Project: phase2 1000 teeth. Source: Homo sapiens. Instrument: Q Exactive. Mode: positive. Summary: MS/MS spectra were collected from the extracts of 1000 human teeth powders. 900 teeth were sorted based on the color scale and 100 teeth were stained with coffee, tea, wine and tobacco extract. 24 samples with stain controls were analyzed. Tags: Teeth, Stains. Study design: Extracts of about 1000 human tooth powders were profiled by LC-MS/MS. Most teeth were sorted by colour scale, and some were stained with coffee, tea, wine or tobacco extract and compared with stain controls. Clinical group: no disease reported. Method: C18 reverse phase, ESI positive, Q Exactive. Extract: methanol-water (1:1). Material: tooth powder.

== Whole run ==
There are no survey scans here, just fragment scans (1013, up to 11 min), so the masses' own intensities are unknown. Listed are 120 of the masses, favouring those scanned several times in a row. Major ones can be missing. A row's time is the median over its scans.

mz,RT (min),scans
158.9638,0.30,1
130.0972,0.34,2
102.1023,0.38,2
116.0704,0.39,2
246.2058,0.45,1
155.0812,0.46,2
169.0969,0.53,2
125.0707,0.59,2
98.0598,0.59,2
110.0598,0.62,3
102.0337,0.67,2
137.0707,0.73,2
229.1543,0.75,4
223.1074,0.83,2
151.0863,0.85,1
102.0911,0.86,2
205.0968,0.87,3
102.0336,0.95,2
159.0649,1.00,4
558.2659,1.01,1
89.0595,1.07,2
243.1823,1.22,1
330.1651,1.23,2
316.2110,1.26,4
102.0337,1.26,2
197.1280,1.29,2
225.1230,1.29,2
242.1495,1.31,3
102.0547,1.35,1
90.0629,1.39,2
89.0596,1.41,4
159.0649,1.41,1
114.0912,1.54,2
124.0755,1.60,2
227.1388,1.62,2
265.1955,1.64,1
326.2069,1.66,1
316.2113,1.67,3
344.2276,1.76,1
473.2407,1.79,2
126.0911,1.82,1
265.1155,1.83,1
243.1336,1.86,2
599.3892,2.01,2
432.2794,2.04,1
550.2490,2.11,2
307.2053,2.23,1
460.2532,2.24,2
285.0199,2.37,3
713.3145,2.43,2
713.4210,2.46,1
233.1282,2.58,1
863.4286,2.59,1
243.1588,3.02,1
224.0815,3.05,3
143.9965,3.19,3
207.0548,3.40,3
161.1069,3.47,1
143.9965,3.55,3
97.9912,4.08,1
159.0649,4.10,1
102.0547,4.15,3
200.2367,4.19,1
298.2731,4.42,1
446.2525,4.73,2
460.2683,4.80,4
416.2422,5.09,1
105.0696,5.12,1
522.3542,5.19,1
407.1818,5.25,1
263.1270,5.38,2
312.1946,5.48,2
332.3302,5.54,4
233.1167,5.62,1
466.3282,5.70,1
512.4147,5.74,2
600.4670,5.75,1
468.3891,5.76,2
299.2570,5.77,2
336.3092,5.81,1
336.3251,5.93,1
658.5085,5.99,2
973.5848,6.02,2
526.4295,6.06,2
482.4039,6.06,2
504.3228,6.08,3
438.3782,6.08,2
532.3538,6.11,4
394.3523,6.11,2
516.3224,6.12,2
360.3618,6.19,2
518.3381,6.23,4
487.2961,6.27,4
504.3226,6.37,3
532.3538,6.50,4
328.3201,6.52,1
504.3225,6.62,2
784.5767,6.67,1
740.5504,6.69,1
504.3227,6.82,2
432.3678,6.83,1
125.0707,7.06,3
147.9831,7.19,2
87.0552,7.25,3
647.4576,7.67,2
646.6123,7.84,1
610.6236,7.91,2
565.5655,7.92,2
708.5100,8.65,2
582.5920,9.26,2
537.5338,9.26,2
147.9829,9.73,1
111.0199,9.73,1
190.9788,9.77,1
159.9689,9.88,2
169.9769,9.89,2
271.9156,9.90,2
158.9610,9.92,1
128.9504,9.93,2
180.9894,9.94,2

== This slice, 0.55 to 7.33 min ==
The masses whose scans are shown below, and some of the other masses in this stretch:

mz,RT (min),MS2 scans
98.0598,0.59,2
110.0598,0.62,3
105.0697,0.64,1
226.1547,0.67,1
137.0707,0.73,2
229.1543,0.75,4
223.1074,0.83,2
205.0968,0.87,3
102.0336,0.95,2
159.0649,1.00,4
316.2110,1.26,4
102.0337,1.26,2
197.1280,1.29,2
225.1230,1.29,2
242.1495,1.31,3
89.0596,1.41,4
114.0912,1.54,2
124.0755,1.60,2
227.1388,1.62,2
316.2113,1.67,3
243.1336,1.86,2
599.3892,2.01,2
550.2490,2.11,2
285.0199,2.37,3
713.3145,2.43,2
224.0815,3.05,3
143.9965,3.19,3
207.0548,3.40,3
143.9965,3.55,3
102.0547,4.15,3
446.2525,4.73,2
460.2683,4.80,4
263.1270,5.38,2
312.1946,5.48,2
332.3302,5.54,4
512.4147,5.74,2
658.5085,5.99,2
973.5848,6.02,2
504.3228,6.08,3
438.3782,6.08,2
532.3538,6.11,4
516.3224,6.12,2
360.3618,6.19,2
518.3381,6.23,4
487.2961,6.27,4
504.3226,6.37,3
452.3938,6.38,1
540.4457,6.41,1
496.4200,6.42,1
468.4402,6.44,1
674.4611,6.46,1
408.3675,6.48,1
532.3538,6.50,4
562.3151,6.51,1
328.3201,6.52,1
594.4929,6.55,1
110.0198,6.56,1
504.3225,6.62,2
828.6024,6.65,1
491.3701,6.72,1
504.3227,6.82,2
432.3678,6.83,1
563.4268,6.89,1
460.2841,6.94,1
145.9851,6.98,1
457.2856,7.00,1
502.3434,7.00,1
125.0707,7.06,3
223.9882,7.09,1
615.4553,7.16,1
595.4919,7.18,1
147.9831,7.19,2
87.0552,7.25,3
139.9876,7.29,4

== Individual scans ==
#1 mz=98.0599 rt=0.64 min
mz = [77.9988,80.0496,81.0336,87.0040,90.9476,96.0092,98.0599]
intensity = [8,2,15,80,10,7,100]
Composition C5H8NO+; not identified further.

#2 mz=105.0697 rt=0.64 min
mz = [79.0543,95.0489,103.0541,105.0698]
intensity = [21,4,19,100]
Composition C8H9+; not identified further.

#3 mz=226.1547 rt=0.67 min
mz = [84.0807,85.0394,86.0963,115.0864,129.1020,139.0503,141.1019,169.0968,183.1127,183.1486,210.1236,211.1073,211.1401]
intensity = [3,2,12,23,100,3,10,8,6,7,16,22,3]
C11H20N3O2+; most likely C11H19N3O2 as [M+H]+. No structure assigned. This scan alone may not settle the call.
Assigned peaks:
- 86.0963: C5H12N+
- 115.0864: C5H11N2O+
- 129.1020: C6H13N2O+
- 141.1019: C7H13N2O+
- 169.0968: C8H13N2O2+
- 183.1127: C9H15N2O2+
- 183.1486: C10H19N2O+
- 210.1236: C10H16N3O2+

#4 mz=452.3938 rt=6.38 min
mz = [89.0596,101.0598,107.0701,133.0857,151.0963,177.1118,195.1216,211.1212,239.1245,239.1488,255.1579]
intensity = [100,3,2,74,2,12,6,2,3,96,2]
[M+NH4]+ of C24H50O6; probably CCCCCCCCCCCCCCOCCOCCOCCOCCOCCO or a near isomer.
Assigned peaks:
- 195.1216: C8H19O5+
- 239.1488: C10H23O6+

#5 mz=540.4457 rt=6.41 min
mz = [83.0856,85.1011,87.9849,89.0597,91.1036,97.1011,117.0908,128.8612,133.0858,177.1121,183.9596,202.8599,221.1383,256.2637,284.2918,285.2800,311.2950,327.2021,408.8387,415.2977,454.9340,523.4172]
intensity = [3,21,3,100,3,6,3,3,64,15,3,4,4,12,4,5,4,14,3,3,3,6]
[M+NH4]+ of C28H58O8; a weak lead is CCCCCCCCCCCCCCOCCOCCOCCOCCOCCOCCOCCO or something close to it.
Assigned peaks:
- 85.1011: C6H13+
- 97.1011: C7H13+
- 256.2637: C16H34NO+
- 327.2021: C14H31O8+

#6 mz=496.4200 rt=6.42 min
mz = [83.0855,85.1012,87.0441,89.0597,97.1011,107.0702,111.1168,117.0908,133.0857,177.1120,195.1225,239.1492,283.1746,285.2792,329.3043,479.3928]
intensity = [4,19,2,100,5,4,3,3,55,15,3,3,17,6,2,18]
[M+NH4]+ of C26H54O7; a weak lead is 3,6,9,12,15,18-Hexaoxadotriacontan-1-ol, CCCCCCCCCCCCCCOCCOCCOCCOCCOCCOCCO or something close to it.
Assigned peaks:
- 85.1012: C6H13+
- 97.1011: C7H13+
- 283.1746: C12H27O7+
- 479.3928: C26H55O7+

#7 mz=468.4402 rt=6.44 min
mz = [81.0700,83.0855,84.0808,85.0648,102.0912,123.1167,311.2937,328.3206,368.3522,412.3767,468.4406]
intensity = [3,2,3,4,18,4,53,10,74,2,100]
[M+H]+ of C29H57NO3; probably CCCCCCCCCCCCCCCCCC(=O)OCCN1C(C)(C)CC(O)CC1(C)C or a near isomer.
Assigned peaks:
- 81.0700: C6H9+
- 84.0808: C5H10N+
- 85.0648: C5H9O+
- 102.0912: C5H12NO+
- 123.1167: C9H15+
- 311.2937: C20H39O2+
- 328.3206: C20H42NO2+
- 368.3522: C23H46NO2+
- 468.4406: precursor

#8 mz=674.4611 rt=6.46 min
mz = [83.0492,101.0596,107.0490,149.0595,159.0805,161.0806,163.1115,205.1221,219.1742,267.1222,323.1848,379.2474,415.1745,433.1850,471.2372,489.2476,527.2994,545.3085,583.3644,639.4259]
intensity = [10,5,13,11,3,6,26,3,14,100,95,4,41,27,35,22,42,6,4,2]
[M+NH4]+ of C39H60O8, probably CC(C)(C)c1cc(CCC(=O)OCC(CO)(CO)COC(=O)CCc2cc(C(C)(C)C)c(O)c(C(C)(C)C)c2)cc(C(C)(C)C)c1O.
Assigned peaks:
- 83.0492: C5H7O+
- 101.0596: C5H9O2+
- 107.0490: C7H7O+ hydroxybenzyl
- 149.0595: C9H9O2+
- 161.0806: C7H13O4+
- 163.1115: C11H15O+
- 219.1742: C15H23O+ from *Cc1cc(C(C)(C)C)c(O)c(C(C)(C)C)c1
- 267.1222: C14H19O5+
- 323.1848: C18H27O5+
- 379.2474: C22H35O5+
- 433.1850: C23H29O8+
- 489.2476: C27H37O8+
- 545.3085: C31H45O8+
Candidates for C39H60O8 [M+NH4]+, with the chance of each:
- CC(C)(C)c1cc(CCC(=O)OCC(CO)(CO)COC(=O)CCc2cc(C(C)(C)C)c(O)c(C(C)(C)C)c2)cc(C(C)(C)C)c1O, p=0.77
- something else, p=0.23

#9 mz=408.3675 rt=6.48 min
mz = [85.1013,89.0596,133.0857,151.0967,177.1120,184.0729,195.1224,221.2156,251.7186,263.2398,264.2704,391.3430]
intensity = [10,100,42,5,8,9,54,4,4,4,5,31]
[M+NH4]+ of C22H46O5; a weak lead is 2-[2-[2-(2-tetradecoxyethoxy)ethoxy]ethoxy]ethanol, CCCCCCCCCCCCCCOCCOCCOCCOCCO or something close to it.
Assigned peaks:
- 85.1013: C6H13+
- 151.0967: C6H15O4+
- 195.1224: C8H19O5+

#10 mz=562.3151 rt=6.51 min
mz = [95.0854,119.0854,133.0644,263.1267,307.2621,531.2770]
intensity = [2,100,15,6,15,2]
Ranked ion formulas (unconfirmed): C34H44NO6+ 0.76. Assuming C34H44NO6+: assigned product ions: 307.2621 C20H35O2+, 263.1267 C15H19O4+, 133.0644 C9H9O+, 119.0854 C9H11+.

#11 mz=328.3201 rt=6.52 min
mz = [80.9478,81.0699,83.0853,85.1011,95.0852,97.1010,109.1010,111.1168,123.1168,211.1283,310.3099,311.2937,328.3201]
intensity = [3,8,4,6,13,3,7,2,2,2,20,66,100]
[M+H]+ of C20H41NO2; probably NAE 18:0, CCCCCCCCCCCCCCCCCC(=O)NCCO or a near isomer. Class: Organonitrogen compounds.
Assigned peaks:
- 81.0699: C6H9+
- 83.0853: C6H11+
- 85.1011: C6H13+
- 95.0852: C7H11+
- 97.1010: C7H13+
- 109.1010: C8H13+
- 310.3099: C20H40NO+
- 311.2937: C20H39O2+
- 328.3201: precursor

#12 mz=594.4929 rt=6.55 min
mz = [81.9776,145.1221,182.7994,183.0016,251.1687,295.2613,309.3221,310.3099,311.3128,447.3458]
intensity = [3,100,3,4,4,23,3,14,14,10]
Ranked ion formulas (unconfirmed): C32H68NO8+ 0.19. Low-mass fragments fit 145.1221 C8H17O2+.

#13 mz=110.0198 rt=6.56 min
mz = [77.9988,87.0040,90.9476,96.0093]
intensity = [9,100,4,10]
Likely inorganic or metal-containing ion.

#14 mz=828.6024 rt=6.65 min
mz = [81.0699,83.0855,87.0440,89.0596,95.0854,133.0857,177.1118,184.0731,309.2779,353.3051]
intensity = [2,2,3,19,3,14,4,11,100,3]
[M+NH4]+ of C42H82O14; a weak lead is CCCCCCCCC=CCCCCCCCC(=O)OCCOCCOCCOCCOCCOCCOCCOCCOCCOCCOCCOCCO or something close to it.
Assigned peaks:
- 89.0596: C4H9O2+
- 133.0857: C6H13O3+
- 177.1118: C8H17O4+
- 309.2779: C20H37O2+

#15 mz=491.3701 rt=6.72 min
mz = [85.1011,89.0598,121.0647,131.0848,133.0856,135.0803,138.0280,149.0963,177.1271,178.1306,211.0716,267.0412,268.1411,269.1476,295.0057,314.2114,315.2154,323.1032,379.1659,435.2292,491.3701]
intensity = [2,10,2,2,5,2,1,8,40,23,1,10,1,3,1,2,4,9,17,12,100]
Best ion formula, uncertain: C28H52NaO5+. This scan alone may not settle the call.

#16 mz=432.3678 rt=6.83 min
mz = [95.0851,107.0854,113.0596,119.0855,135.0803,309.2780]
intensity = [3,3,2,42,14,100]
C24H50NO5+; most likely C24H46O5 as [M+NH4]+. No structure assigned. Much of the strong signal is not assigned to this ion.

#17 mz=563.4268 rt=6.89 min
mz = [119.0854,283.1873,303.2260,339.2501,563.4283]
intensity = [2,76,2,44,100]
C32H60NaO6+; most likely C32H60O6 as [M+Na]+. No structure assigned. This ion alone may not settle the call.
Assigned peaks:
- 283.1873: C14H28NaO4+
- 339.2501: C18H36NaO4+
- 563.4283: precursor

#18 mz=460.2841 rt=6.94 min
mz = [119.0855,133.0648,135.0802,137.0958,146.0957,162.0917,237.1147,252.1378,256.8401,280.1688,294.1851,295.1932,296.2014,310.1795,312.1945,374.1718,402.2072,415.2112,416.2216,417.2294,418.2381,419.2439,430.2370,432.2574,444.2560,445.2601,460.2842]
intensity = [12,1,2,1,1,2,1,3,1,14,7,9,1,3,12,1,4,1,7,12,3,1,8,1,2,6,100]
Best ion formula, uncertain: C30H38NO3+. This scan alone may not settle the call.
Assigned peaks:
- 119.0855: C9H11+
- 135.0802: C9H11O+
- 137.0958: C9H13O+
- 146.0957: C10H12N+
- 162.0917: C10H12NO+
- 252.1378: C17H18NO+
- 280.1688: C19H22NO+
- 294.1851: C20H24NO+
- 295.1932: C20H25NO+•
- 296.2014: C20H26NO+
- 310.1795: C20H24NO2+
- 312.1945: C20H26NO2+
- 402.2072: C26H28NO3+
- 416.2216: C27H30NO3+
- 417.2294: C27H31NO3+•
- 418.2381: C27H32NO3+
- 430.2370: C28H32NO3+
- 445.2601: C29H35NO3+•
- 460.2842: precursor

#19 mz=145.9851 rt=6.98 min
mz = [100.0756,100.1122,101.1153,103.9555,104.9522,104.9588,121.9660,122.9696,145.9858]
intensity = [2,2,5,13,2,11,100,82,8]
Likely inorganic or metal-containing ion.

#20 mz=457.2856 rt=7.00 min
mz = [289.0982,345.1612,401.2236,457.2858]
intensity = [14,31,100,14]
C28H42O3P+; most likely C28H41O3P as [M+H]+. No structure assigned.
Assigned peaks:
- 289.0982: C16H18O3P+
- 345.1612: C20H26O3P+
- 401.2236: C24H34O3P+
- 457.2858: precursor
Candidates for C28H41O3P [M+H]+, with the chance of each:
- CC(C)(C)c1cc(C(C)(C)C)c2op(O)oc3c(C(C)(C)C)cc(C(C)(C)C)cc3c2c1, p=0.27
- something else, p=0.73

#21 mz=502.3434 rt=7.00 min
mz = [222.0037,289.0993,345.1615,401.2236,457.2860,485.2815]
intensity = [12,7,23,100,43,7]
Ranked ion formulas (unconfirmed): C30H49NO3P+ 0.45. Neutral losses: C2H7N to 457.2860.

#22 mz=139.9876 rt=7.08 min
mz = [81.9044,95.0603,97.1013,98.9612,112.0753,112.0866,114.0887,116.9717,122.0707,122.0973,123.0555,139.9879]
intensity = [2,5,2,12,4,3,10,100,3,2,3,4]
Likely inorganic or metal-containing ion. This scan alone may not settle the call.

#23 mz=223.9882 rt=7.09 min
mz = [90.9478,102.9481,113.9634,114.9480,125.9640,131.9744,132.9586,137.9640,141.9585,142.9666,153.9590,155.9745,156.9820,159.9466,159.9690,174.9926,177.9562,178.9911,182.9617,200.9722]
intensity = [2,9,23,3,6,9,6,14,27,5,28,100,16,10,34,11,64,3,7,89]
Likely inorganic or metal-containing ion.

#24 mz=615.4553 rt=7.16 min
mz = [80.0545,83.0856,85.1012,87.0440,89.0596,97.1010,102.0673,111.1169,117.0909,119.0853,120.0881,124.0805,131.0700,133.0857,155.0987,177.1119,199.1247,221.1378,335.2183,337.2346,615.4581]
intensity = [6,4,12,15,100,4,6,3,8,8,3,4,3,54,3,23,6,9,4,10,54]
Best ion formula, uncertain: C36H64NaO6+. This scan alone may not settle the call.
Assigned peaks:
- 83.0856: C6H11+
- 85.1012: C6H13+
- 87.0440: C4H7O2+
- 117.0909: C6H13O2+
- 119.0853: C9H11+
- 335.2183: C18H32NaO4+
- 337.2346: C18H34NaO4+
- 615.4581: precursor

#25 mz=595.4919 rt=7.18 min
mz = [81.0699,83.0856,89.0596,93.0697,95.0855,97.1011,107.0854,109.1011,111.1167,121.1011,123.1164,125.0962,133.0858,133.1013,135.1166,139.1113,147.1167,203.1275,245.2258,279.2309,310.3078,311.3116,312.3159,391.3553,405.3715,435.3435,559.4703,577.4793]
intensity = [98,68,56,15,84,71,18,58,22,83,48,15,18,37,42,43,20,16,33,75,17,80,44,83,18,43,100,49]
C36H67O6+; most likely C36H66O6 as [M+H]+. No structure assigned.
Assigned peaks:
- 81.0699: C6H9+
- 83.0856: C6H11+
- 93.0697: C7H9+
- 95.0855: C7H11+
- 97.1011: C7H13+
- 107.0854: C8H11+
- 109.1011: C8H13+
- 111.1167: C8H15+
- 121.1011: C9H13+
- 123.1164: C9H15+
- 125.0962: C8H13O+
- 133.1013: C10H13+
- 135.1166: C10H15+
- 139.1113: C9H15O+
- 147.1167: C11H15+
- 203.1275: C10H19O4+
- 245.2258: C18H29+
- 279.2309: C18H31O2+
- 391.3553: C26H47O2+
- 405.3715: C27H49O2+
- 559.4703: C36H63O4+

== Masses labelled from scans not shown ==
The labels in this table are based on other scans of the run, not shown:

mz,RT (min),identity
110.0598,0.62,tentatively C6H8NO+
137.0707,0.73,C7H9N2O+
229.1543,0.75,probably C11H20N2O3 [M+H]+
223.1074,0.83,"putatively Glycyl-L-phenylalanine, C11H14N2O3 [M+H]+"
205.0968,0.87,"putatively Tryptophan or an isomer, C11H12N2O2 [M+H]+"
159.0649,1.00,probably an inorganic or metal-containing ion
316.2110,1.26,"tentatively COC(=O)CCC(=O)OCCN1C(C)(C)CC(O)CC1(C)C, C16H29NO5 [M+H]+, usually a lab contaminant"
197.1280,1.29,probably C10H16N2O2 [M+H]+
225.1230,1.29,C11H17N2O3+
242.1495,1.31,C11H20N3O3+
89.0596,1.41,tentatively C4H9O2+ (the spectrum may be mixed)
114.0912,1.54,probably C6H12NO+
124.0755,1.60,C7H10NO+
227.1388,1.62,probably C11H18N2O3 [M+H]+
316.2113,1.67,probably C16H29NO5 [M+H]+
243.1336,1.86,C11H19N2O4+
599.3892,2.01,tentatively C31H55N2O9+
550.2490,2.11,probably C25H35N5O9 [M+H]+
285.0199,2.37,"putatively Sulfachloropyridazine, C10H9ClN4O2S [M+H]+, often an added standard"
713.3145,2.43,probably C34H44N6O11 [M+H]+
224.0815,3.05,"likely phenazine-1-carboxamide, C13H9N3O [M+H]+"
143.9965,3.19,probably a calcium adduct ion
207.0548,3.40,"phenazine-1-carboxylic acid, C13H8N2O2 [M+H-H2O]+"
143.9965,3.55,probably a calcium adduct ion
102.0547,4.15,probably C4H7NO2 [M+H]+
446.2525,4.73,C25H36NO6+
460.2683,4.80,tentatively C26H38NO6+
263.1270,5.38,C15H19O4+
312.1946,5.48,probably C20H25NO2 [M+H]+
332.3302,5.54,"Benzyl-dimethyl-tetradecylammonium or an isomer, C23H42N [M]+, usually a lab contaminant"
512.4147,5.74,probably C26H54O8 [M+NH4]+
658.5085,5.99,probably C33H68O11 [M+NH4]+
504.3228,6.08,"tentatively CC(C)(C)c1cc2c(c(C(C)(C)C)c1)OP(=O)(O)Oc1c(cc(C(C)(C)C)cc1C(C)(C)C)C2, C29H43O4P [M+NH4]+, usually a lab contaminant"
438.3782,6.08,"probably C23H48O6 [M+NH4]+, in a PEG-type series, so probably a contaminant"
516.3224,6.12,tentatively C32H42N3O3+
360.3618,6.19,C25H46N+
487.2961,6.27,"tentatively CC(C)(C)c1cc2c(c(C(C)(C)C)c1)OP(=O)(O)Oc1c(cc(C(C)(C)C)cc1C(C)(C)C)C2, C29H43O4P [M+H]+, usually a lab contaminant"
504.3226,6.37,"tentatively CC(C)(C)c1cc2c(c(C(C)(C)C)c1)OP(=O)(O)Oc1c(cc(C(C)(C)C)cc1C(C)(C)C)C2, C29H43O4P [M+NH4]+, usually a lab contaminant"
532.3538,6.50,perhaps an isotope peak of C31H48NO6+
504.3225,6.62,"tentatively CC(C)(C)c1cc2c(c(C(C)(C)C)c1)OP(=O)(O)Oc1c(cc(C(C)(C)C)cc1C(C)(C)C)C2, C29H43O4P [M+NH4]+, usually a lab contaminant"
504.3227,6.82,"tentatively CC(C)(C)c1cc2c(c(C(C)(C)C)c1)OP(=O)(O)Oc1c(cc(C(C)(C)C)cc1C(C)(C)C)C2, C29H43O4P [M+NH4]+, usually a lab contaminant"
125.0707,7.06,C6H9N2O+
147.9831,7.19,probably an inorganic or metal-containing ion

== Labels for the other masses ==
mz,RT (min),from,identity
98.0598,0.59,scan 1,probably C5H8NO+
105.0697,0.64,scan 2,probably C8H9+
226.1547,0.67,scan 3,probably C11H19N3O2 [M+H]+
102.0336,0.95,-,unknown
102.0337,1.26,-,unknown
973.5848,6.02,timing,"probably [2M+H]+ of the molecule that gives 504.3228 (C29H43O4P), usually a lab contaminant"
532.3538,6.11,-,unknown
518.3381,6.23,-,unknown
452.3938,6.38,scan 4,"likely CCCCCCCCCCCCCCOCCOCCOCCOCCOCCO or an isomer, C24H50O6 [M+NH4]+, usually a lab contaminant"
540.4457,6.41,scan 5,"tentatively CCCCCCCCCCCCCCOCCOCCOCCOCCOCCOCCOCCO or an isomer, C28H58O8 [M+NH4]+, usually a lab contaminant"
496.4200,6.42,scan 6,"tentatively 3,6,9,12,15,18-Hexaoxadotriacontan-1-ol or an isomer, C26H54O7 [M+NH4]+, usually a lab contaminant"
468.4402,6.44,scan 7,"likely CCCCCCCCCCCCCCCCCC(=O)OCCN1C(C)(C)CC(O)CC1(C)C or an isomer, C29H57NO3 [M+H]+, usually a lab contaminant"
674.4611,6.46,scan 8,"likely CC(C)(C)c1cc(CCC(=O)OCC(CO)(CO)COC(=O)CCc2cc(C(C)(C)C)c(O)c(C(C)(C)C)c2)cc(C(C)(C)C)c1O, C39H60O8 [M+NH4]+, usually a lab contaminant"
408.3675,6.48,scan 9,"tentatively 2-[2-[2-(2-tetradecoxyethoxy)ethoxy]ethoxy]ethanol or an isomer, C22H46O5 [M+NH4]+, usually a lab contaminant"
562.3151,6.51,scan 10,unknown
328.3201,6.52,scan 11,"likely NAE 18:0 or an isomer, C20H41NO2 [M+H]+"
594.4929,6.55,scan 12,unknown
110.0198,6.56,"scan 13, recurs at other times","probably an inorganic or metal-containing ion (perhaps background, or a peak's tail)"
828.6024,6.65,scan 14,"tentatively CCCCCCCCC=CCCCCCCCC(=O)OCCOCCOCCOCCOCCOCCOCCOCCOCCOCCOCCOCCO or an isomer, C42H82O14 [M+NH4]+, usually a lab contaminant"
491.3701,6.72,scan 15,tentatively C28H52NaO5+
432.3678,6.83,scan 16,probably C24H46O5 [M+NH4]+ (the spectrum may be mixed)
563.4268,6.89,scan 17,probably C32H60O6 [M+Na]+
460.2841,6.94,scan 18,tentatively C30H38NO3+
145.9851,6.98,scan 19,probably an inorganic or metal-containing ion
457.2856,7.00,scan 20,probably C28H41O3P [M+H]+
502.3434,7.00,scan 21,unknown
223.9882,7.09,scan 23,probably an inorganic or metal-containing ion
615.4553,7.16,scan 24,tentatively C36H64NaO6+
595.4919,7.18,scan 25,probably C36H66O6 [M+H]+
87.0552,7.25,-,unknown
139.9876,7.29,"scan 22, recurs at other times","probably an inorganic or metal-containing ion (perhaps background, or a peak's tail)"

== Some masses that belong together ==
- At 6.08 min, 2 masses probably come from one molecule, tentatively CC(C)(C)c1cc2c(c(C(C)(C)C)c1)OP(=O)(O)Oc1c(cc(C(C)(C)C)cc1C(C)(C)C)C2 (C29H43O4P), usually a lab contaminant: 504.3228 [M+NH4]+ and 973.5848 [2M+H]+.